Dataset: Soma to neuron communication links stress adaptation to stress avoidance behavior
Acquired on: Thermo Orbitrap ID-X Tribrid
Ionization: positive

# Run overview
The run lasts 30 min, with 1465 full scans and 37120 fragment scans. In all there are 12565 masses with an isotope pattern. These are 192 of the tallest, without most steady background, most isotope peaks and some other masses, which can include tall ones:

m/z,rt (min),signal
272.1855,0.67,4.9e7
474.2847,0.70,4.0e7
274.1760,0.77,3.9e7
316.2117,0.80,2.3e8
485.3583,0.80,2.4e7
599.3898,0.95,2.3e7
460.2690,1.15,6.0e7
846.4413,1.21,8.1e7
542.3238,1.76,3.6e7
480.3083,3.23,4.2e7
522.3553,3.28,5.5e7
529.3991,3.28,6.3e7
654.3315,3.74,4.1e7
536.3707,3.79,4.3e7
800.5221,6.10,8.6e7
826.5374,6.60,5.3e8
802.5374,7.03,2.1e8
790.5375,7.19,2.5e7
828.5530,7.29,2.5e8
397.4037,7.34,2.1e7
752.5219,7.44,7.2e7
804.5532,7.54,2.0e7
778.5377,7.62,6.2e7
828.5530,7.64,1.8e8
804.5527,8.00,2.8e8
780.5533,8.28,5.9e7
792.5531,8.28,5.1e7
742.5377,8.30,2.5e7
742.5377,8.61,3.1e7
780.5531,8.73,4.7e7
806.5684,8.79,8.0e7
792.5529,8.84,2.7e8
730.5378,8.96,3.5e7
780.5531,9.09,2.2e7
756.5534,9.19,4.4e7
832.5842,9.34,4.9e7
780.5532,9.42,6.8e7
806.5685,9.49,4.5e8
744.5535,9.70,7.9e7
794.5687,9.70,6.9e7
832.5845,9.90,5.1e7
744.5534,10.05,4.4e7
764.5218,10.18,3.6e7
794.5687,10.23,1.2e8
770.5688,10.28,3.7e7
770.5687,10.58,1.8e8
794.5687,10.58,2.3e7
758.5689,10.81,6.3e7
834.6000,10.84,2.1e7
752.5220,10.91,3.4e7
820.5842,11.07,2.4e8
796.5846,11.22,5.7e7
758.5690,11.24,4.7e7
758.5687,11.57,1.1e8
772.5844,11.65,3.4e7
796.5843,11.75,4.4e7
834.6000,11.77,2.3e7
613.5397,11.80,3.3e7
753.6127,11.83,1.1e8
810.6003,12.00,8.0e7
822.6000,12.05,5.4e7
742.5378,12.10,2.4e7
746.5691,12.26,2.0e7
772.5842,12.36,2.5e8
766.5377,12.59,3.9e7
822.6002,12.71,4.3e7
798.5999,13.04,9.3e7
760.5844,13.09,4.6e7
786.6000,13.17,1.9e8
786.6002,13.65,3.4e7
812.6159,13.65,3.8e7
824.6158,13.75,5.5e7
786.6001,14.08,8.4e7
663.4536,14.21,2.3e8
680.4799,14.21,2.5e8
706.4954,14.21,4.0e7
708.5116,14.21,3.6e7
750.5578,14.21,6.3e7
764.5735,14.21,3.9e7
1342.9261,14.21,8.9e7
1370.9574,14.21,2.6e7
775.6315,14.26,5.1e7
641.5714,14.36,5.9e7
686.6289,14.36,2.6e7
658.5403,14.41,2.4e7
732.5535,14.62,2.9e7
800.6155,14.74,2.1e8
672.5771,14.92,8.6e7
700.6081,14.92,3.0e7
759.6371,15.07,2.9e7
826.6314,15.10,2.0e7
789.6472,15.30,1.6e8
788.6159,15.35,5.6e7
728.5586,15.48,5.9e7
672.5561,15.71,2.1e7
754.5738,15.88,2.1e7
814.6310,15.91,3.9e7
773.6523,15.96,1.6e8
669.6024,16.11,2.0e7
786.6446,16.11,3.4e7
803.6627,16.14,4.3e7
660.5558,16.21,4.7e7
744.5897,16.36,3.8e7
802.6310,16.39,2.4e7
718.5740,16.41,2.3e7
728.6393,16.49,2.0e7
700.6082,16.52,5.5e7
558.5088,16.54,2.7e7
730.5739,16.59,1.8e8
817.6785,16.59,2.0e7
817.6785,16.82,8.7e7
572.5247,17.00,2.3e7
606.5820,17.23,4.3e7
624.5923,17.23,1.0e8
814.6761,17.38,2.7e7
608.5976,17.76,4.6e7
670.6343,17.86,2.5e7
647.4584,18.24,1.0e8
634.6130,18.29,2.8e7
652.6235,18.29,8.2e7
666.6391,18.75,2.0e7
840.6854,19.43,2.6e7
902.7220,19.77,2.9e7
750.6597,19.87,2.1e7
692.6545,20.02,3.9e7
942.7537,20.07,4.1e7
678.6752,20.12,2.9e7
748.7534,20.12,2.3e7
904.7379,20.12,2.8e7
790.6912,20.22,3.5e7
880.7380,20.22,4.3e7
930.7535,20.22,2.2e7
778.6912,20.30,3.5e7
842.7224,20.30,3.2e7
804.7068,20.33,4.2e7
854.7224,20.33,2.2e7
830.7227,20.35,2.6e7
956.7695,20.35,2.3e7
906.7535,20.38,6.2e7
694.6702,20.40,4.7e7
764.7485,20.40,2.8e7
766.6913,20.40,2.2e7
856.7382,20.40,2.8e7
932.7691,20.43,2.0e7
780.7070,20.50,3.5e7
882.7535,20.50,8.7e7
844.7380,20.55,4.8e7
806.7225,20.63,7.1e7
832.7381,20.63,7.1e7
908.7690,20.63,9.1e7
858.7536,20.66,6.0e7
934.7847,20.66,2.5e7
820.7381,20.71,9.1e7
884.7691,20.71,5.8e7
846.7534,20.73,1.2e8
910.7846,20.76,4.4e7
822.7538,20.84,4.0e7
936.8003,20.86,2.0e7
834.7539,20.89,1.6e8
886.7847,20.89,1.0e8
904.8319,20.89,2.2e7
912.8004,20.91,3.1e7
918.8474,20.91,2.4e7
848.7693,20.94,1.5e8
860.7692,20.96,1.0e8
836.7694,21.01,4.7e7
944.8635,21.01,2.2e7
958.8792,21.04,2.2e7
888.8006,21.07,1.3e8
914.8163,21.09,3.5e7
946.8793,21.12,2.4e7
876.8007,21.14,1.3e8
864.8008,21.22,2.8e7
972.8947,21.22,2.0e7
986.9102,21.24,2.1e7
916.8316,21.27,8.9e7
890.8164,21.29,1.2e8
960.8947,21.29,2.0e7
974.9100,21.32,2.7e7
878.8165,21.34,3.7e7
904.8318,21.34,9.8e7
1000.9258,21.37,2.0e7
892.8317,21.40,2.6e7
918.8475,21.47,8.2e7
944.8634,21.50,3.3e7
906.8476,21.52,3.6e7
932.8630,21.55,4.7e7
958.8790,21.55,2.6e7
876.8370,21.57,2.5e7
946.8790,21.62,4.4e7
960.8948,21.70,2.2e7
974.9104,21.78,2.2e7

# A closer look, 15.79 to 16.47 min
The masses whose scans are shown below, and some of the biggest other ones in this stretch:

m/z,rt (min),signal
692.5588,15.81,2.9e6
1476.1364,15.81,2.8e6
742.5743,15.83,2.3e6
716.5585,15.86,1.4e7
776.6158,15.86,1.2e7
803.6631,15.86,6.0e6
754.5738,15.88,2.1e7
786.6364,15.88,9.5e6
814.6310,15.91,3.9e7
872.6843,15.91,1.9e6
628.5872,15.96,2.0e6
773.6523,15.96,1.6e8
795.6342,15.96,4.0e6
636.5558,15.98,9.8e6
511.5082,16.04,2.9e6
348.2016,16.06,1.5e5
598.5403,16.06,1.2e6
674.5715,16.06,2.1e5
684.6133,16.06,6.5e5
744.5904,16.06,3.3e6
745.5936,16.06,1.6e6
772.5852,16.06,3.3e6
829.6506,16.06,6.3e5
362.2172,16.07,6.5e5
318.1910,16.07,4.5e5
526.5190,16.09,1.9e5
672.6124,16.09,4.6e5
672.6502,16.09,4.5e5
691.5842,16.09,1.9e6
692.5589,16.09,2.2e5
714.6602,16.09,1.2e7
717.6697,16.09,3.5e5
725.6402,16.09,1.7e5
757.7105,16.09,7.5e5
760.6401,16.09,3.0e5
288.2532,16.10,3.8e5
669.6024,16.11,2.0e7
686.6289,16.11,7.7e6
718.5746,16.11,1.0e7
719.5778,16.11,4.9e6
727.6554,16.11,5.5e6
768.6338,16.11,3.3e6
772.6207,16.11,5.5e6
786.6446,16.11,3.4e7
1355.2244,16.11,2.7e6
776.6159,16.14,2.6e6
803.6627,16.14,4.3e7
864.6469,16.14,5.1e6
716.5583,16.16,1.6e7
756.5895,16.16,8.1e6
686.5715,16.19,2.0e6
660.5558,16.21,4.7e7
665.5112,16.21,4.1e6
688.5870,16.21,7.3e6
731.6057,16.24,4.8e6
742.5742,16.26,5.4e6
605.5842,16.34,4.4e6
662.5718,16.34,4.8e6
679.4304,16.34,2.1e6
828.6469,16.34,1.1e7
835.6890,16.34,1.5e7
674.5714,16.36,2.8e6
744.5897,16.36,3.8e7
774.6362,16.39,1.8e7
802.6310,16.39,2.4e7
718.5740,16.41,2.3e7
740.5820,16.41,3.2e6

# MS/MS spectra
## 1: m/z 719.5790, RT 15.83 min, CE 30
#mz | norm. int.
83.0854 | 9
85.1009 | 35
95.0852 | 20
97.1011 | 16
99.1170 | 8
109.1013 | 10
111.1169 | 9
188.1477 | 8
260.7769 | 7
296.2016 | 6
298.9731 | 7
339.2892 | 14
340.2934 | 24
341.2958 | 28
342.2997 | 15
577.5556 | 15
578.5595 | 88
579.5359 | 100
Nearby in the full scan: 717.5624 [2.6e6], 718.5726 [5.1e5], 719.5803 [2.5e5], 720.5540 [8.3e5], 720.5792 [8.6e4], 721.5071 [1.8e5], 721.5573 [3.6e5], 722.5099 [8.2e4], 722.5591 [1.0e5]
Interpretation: Losses from the precursor: C2H8NO4P to 578.5595. Ion formula probably C40H81NO7P+. The selected precursor is its M+1 isotope peak.

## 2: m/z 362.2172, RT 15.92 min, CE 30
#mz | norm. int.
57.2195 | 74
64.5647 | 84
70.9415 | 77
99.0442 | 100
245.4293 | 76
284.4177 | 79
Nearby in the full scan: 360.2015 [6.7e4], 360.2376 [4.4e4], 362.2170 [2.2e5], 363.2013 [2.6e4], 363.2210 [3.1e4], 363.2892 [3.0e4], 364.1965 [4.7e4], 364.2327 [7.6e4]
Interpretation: Composition C17H32NO7+; not identified further. A better scan would help confirm this. Much of the strong signal is not assigned to this ion.

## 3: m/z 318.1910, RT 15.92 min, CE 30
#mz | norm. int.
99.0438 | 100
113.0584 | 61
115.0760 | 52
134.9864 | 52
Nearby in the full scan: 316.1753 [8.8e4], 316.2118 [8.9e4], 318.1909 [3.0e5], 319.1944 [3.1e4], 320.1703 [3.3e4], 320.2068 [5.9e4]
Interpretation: Assigned product ions: 115.0760 C6H11O2+, 99.0438 C5H7O2+. Ion formula probably C15H28NO6+. Confidence 0.52.

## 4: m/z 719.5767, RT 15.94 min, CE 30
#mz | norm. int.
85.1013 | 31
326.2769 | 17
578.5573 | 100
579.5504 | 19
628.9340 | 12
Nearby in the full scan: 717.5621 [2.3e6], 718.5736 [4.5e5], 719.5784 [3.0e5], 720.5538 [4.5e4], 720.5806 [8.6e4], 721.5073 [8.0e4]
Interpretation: Losses from the precursor: C2H8NO4P to 578.5573. Ion formula probably C40H81NO7P+. The selected precursor is its M+1 isotope peak.

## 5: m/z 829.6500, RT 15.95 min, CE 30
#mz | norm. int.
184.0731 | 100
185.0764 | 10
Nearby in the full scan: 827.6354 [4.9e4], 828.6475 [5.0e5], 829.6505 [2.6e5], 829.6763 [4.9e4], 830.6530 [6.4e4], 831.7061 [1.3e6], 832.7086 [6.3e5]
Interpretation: Ion formula probably C47H91NO8P+.

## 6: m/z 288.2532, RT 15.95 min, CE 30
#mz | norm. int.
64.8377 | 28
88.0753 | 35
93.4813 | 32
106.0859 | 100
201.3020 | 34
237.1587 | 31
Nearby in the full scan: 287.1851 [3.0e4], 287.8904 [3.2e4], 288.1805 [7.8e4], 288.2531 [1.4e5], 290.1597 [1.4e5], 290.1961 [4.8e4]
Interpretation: Fragment formulas: 106.0859 C4H12NO2+, 88.0753 C4H10NO+. [M+H]+ of C16H33NO3; a weak lead is Lauryl diethanolamide, CCCCCCCCCCCC(=O)N(CCO)CCO or something close to it. Confidence 0.53.
Ranked candidates for C16H33NO3 [M+H]+:
- Lauryl diethanolamide, CCCCCCCCCCCC(=O)N(CCO)CCO, p=48%
- other, p=52%

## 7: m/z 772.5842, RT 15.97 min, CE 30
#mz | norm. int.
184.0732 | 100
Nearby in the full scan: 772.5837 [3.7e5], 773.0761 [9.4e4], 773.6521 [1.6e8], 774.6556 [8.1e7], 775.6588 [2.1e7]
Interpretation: Ion C43H83NO8P+, likely [M+H]+ of C43H82NO8P; structure open. Confidence 0.99.

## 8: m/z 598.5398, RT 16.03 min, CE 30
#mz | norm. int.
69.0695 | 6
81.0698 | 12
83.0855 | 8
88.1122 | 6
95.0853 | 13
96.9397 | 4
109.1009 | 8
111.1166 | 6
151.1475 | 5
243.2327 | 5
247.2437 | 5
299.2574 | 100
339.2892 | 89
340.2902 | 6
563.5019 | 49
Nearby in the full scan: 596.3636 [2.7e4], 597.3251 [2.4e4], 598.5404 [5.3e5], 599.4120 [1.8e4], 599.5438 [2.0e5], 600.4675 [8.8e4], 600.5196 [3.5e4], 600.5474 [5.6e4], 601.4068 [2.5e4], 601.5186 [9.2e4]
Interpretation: Peaks explained: 563.5019 C36H67O4+, 339.2892 C21H39O3+, 299.2574 C18H35O3+, 95.0853 C7H11+. diacylglycerol; DG 15:0_18:1; C36H68O5; [M+NH4]+.

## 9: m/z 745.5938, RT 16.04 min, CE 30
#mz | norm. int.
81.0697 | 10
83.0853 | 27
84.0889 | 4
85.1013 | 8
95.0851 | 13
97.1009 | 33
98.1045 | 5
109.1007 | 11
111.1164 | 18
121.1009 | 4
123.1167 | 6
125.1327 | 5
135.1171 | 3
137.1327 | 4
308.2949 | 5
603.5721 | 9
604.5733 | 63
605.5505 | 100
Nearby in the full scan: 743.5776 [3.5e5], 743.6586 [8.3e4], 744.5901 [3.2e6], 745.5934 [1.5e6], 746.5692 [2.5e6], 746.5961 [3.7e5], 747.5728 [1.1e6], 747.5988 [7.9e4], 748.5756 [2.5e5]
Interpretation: Losses from the precursor: C2H8NO4P to 604.5733. Composition C42H83NO7P+; not identified further. The selected precursor is its M+1 isotope peak. Confidence 0.97.

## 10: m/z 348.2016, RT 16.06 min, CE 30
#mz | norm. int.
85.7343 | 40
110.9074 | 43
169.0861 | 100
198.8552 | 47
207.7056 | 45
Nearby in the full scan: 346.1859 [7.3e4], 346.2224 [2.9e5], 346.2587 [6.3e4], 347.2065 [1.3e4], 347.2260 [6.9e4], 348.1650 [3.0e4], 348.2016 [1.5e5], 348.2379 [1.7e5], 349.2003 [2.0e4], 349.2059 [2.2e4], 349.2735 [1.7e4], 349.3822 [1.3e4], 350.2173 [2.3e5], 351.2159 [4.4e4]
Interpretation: Ion formula probably C16H30NO7+. Much of the strong signal is not assigned to this ion. The spectrum may be mixed.

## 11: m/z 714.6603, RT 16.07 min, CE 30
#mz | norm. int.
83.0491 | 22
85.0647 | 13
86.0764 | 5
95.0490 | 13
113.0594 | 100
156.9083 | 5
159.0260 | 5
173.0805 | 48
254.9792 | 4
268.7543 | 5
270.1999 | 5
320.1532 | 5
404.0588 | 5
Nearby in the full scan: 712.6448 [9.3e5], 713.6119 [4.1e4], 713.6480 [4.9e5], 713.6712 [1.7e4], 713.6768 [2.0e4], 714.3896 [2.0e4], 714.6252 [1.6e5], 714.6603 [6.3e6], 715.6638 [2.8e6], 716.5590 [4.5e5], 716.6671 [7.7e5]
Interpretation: Fragments with one fitting formula: 173.0805 C8H13O4+, 113.0594 C6H9O2+, 95.0490 C6H7O+, 85.0647 C5H9O+, 83.0491 C5H7O+. Candidate ion formulas, none certain: C43H88NO6+, score 0.90. If right, neutral C43H84O6, [M+NH4]+. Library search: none.

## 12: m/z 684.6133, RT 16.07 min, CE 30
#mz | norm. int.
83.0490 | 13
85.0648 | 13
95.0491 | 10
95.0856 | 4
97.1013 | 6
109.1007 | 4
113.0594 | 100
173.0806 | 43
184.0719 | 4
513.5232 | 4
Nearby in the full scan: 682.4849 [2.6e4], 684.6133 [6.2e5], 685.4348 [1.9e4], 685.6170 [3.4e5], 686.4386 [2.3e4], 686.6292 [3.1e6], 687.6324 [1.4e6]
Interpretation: Ion formula probably C41H82NO6+.

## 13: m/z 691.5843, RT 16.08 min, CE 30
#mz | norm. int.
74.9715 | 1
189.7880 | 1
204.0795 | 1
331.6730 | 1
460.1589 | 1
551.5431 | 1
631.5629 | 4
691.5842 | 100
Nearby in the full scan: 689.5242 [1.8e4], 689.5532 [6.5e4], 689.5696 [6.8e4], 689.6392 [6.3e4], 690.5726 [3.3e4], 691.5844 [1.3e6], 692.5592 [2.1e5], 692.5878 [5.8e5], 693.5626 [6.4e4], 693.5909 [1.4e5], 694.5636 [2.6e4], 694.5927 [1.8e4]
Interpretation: Losses from the precursor: C2H4O2 to 631.5629. Ion C41H80NaO6+, likely [M+Na]+ of C41H80O6; structure open. This ion alone may not settle the call. Confidence 0.72.

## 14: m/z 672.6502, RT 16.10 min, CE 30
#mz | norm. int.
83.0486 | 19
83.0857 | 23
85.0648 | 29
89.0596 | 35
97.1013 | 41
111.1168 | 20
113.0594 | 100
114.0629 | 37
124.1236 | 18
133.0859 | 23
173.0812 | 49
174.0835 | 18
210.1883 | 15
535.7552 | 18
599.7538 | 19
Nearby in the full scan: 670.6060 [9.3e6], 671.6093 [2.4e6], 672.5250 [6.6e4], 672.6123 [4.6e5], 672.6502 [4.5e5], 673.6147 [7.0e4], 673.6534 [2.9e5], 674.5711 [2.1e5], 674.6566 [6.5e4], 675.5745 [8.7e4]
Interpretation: Fragments with one fitting formula: 133.0859 C6H13O3+, 113.0594 C6H9O2+, 97.1013 C7H13+, 89.0596 C4H9O2+, 85.0648 C5H9O+. No formula scored well. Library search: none. The spectrum may be mixed.

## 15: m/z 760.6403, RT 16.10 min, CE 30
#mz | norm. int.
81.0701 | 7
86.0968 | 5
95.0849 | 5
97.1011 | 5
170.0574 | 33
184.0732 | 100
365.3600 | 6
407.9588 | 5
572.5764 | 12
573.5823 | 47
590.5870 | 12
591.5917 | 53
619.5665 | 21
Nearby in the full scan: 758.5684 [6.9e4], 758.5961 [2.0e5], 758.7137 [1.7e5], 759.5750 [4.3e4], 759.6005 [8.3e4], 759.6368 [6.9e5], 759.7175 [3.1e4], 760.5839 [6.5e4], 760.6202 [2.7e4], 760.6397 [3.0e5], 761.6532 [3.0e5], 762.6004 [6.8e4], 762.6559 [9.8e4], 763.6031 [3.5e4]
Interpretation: Likely the lipid PE-Cer 41:1;O2 (C43H87N2O6P, [M+H]+). The selected precursor is its M+1 isotope peak. Confidence 0.82.

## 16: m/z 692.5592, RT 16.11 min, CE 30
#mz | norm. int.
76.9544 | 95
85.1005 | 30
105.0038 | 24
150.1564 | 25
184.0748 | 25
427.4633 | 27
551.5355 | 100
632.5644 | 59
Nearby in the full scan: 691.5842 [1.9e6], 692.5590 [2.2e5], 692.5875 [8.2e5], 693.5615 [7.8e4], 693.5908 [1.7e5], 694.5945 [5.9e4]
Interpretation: Reads as inorganic or metal-containing ion. Confidence 0.80. The spectrum may be mixed.

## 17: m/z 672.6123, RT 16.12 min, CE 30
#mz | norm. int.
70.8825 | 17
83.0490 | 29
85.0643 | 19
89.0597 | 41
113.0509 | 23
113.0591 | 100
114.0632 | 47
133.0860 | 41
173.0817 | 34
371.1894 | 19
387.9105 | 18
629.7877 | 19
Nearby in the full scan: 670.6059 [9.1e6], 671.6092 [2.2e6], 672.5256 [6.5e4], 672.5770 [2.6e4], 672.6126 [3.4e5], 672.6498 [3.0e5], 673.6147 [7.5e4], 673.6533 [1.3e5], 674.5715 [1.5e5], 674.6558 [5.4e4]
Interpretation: Fragments with one fitting formula: 173.0817 C9H9N4+, 133.0860 C6H13O3+, 113.0591 C6H9O2+, 89.0597 C4H9O2+, 83.0490 C5H7O+. No formula scored well. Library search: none. The spectrum may be mixed.

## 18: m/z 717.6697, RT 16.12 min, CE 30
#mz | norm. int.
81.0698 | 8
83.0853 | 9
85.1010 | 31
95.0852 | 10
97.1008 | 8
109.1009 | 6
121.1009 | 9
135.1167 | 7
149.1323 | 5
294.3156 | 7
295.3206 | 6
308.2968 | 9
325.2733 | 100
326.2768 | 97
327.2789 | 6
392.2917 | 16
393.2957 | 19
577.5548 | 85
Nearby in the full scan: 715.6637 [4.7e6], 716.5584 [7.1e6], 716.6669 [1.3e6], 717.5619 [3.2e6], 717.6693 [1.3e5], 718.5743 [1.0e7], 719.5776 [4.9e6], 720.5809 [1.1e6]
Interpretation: Fragments with one fitting formula: 121.1009 C9H13+, 97.1008 C7H13+, 95.0852 C7H11+, 85.1010 C6H13+, 83.0853 C6H11+. No formula scored well. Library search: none. The spectrum may be mixed.

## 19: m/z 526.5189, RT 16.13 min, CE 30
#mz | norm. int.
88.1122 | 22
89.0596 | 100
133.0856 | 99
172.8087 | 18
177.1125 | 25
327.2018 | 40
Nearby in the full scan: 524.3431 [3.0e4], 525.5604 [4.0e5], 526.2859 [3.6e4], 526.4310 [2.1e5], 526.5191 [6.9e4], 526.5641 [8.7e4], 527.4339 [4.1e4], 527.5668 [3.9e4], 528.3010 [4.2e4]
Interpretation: Ion formula probably C33H68NO3+. Confidence 0.52. The spectrum may be mixed.

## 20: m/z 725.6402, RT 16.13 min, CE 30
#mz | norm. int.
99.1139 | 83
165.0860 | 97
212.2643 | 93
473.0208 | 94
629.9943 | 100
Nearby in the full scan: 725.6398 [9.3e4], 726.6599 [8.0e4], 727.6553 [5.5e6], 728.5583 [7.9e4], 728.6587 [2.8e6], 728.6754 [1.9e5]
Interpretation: Ion formula probably C43H85N2O6+. This ion alone may not settle the call. Much of the strong signal is not assigned to this ion.

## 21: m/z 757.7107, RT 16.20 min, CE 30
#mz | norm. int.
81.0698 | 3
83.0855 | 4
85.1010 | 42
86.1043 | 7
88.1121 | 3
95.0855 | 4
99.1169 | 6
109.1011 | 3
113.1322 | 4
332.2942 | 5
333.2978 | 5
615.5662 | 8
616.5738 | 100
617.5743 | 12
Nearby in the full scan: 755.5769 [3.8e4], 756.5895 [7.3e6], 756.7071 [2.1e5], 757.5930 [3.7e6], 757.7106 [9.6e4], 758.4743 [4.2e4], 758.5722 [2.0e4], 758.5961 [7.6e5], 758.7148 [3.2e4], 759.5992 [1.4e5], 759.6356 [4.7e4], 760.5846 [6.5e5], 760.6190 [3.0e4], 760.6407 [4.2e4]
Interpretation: Fragments with one fitting formula: 99.1169 C7H15+, 85.1010 C6H13+. No formula scored well. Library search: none. The spectrum may be mixed.

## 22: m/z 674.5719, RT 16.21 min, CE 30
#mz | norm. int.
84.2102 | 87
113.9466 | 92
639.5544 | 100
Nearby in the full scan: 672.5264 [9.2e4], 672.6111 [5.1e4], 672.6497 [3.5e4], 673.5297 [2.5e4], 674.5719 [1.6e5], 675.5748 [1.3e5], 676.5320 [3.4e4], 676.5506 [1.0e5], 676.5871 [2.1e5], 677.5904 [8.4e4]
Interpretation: Composition C42H76NO5+; not identified further. A better scan would help confirm this. Much of the strong signal is not assigned to this ion.

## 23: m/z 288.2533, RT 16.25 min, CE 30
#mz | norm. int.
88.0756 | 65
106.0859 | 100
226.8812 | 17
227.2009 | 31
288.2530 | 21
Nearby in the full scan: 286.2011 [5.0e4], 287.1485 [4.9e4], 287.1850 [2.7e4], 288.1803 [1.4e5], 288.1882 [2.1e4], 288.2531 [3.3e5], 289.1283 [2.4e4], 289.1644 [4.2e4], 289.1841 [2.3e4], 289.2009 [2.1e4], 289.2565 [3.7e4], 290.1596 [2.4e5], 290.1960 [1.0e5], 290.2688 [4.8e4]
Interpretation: Assigned ions: 227.2009 C14H27O2+, 106.0859 C4H12NO2+, 88.0756 C4H10NO+. Lauryl diethanolamide, CCCCCCCCCCCC(=O)N(CCO)CCO or a close isomer (C16H33NO3, [M+H]+). Confidence 0.99. Class: Fatty Acyls.
Ranked candidates for C16H33NO3 [M+H]+:
- Lauryl diethanolamide, CCCCCCCCCCCC(=O)N(CCO)CCO, p=16%
- other, p=84%

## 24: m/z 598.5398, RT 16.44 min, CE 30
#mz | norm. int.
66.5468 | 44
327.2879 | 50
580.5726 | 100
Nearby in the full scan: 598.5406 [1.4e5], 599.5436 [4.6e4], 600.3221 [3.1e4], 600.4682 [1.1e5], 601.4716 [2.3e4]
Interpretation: Ion formula probably C36H72NO5+. A better scan would help confirm this. Much of the strong signal is not assigned to this ion.

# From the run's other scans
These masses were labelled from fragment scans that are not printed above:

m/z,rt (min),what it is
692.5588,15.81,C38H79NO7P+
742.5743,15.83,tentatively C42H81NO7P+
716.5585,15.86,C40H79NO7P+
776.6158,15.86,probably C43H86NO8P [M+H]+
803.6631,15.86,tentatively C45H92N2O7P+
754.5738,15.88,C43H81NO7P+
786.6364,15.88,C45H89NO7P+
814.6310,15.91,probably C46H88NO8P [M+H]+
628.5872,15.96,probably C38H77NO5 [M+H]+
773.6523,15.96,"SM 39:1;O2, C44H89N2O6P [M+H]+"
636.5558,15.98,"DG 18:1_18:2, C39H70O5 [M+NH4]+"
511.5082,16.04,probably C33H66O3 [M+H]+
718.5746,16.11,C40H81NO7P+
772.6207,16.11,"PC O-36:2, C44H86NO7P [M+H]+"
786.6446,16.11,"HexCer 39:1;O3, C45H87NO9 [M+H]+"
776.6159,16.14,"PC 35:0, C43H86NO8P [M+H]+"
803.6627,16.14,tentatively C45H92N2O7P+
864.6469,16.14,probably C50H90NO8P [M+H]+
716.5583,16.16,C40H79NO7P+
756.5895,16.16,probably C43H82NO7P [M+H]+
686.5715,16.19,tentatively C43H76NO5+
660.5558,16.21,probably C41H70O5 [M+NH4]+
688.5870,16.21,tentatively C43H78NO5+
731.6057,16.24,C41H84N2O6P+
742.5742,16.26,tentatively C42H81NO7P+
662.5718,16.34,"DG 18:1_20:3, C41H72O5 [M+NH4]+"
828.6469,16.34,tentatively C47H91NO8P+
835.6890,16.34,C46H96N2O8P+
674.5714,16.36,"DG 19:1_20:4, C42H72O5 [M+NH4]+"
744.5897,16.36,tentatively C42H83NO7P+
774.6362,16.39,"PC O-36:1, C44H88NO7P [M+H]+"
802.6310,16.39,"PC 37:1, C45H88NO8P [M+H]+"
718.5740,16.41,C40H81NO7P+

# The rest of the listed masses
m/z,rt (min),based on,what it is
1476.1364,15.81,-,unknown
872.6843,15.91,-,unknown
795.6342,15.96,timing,probably [M+Na]+ of the molecule that gives 773.6523 (SM 39:1;O2)
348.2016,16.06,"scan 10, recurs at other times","tentatively C16H30NO7+ (the spectrum may be mixed) (perhaps background, or a peak's tail)"
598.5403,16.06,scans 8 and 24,"DG 15:0_18:1, C36H68O5 [M+NH4]+"
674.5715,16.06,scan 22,probably C42H76NO5+ (the spectrum may be mixed)
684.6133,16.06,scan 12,tentatively C41H82NO6+
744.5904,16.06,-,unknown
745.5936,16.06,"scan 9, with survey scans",probably an isotope peak of 744.5904
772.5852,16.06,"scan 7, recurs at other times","probably C43H82NO8P [M+H]+ (perhaps background, or a peak's tail)"
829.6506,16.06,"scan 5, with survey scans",probably an isotope peak of 828.6470
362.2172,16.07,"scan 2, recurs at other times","probably C17H32NO7+ (the spectrum may be mixed) (perhaps background, or a peak's tail)"
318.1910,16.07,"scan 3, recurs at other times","tentatively C15H28NO6+ (perhaps background, or a peak's tail)"
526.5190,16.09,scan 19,tentatively C33H68NO3+ (the spectrum may be mixed)
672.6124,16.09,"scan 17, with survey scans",probably an isotope peak of 669.6024
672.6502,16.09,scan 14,unknown
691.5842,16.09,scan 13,probably C41H80O6 [M+Na]+
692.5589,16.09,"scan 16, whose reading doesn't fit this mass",unknown
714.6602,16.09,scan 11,unknown
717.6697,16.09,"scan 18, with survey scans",probably an isotope peak of 714.6602
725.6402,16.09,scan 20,tentatively C43H85N2O6+ (the spectrum may be mixed)
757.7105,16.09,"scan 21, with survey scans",probably an isotope peak of 756.7071
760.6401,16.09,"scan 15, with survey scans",probably an isotope peak of 759.6369
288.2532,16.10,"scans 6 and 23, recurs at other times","Lauryl diethanolamide or an isomer, C16H33NO3 [M+H]+, usually a lab contaminant (perhaps background, or a peak's tail)"
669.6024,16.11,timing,probably [M+H]+ of the molecule that gives 691.5842 (C41H80O6)
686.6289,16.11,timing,probably [M+NH4]+ of the molecule that gives 691.5842 (C41H80O6)
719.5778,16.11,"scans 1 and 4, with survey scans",probably an isotope peak of 718.5746
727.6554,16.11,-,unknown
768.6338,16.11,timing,probably [M+H-H2O]+ of the molecule that gives 786.6446 (HexCer 39:1;O3)
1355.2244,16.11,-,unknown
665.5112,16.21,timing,probably [M+Na]+ of the molecule that gives 660.5558 (C41H70O5)
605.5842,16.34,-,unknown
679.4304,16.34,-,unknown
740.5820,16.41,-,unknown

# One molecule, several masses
- At 15.96 min, 2 masses probably come from one molecule, SM 39:1;O2 (C44H89N2O6P): 773.6523 [M+H]+ and 795.6342 [M+Na]+.
- At 16.09 min, 3 masses probably come from one molecule, C41H80O6: 691.5842 [M+Na]+, 669.6024 [M+H]+ and 686.6289 [M+NH4]+.
- At 16.11 min, 2 masses probably come from one molecule, HexCer 39:1;O3 (C45H87NO9): 786.6446 [M+H]+ and 768.6338 [M+H-H2O]+.
- At 16.21 min, 2 masses probably come from one molecule, C41H70O5: 660.5558 [M+NH4]+ and 665.5112 [M+Na]+.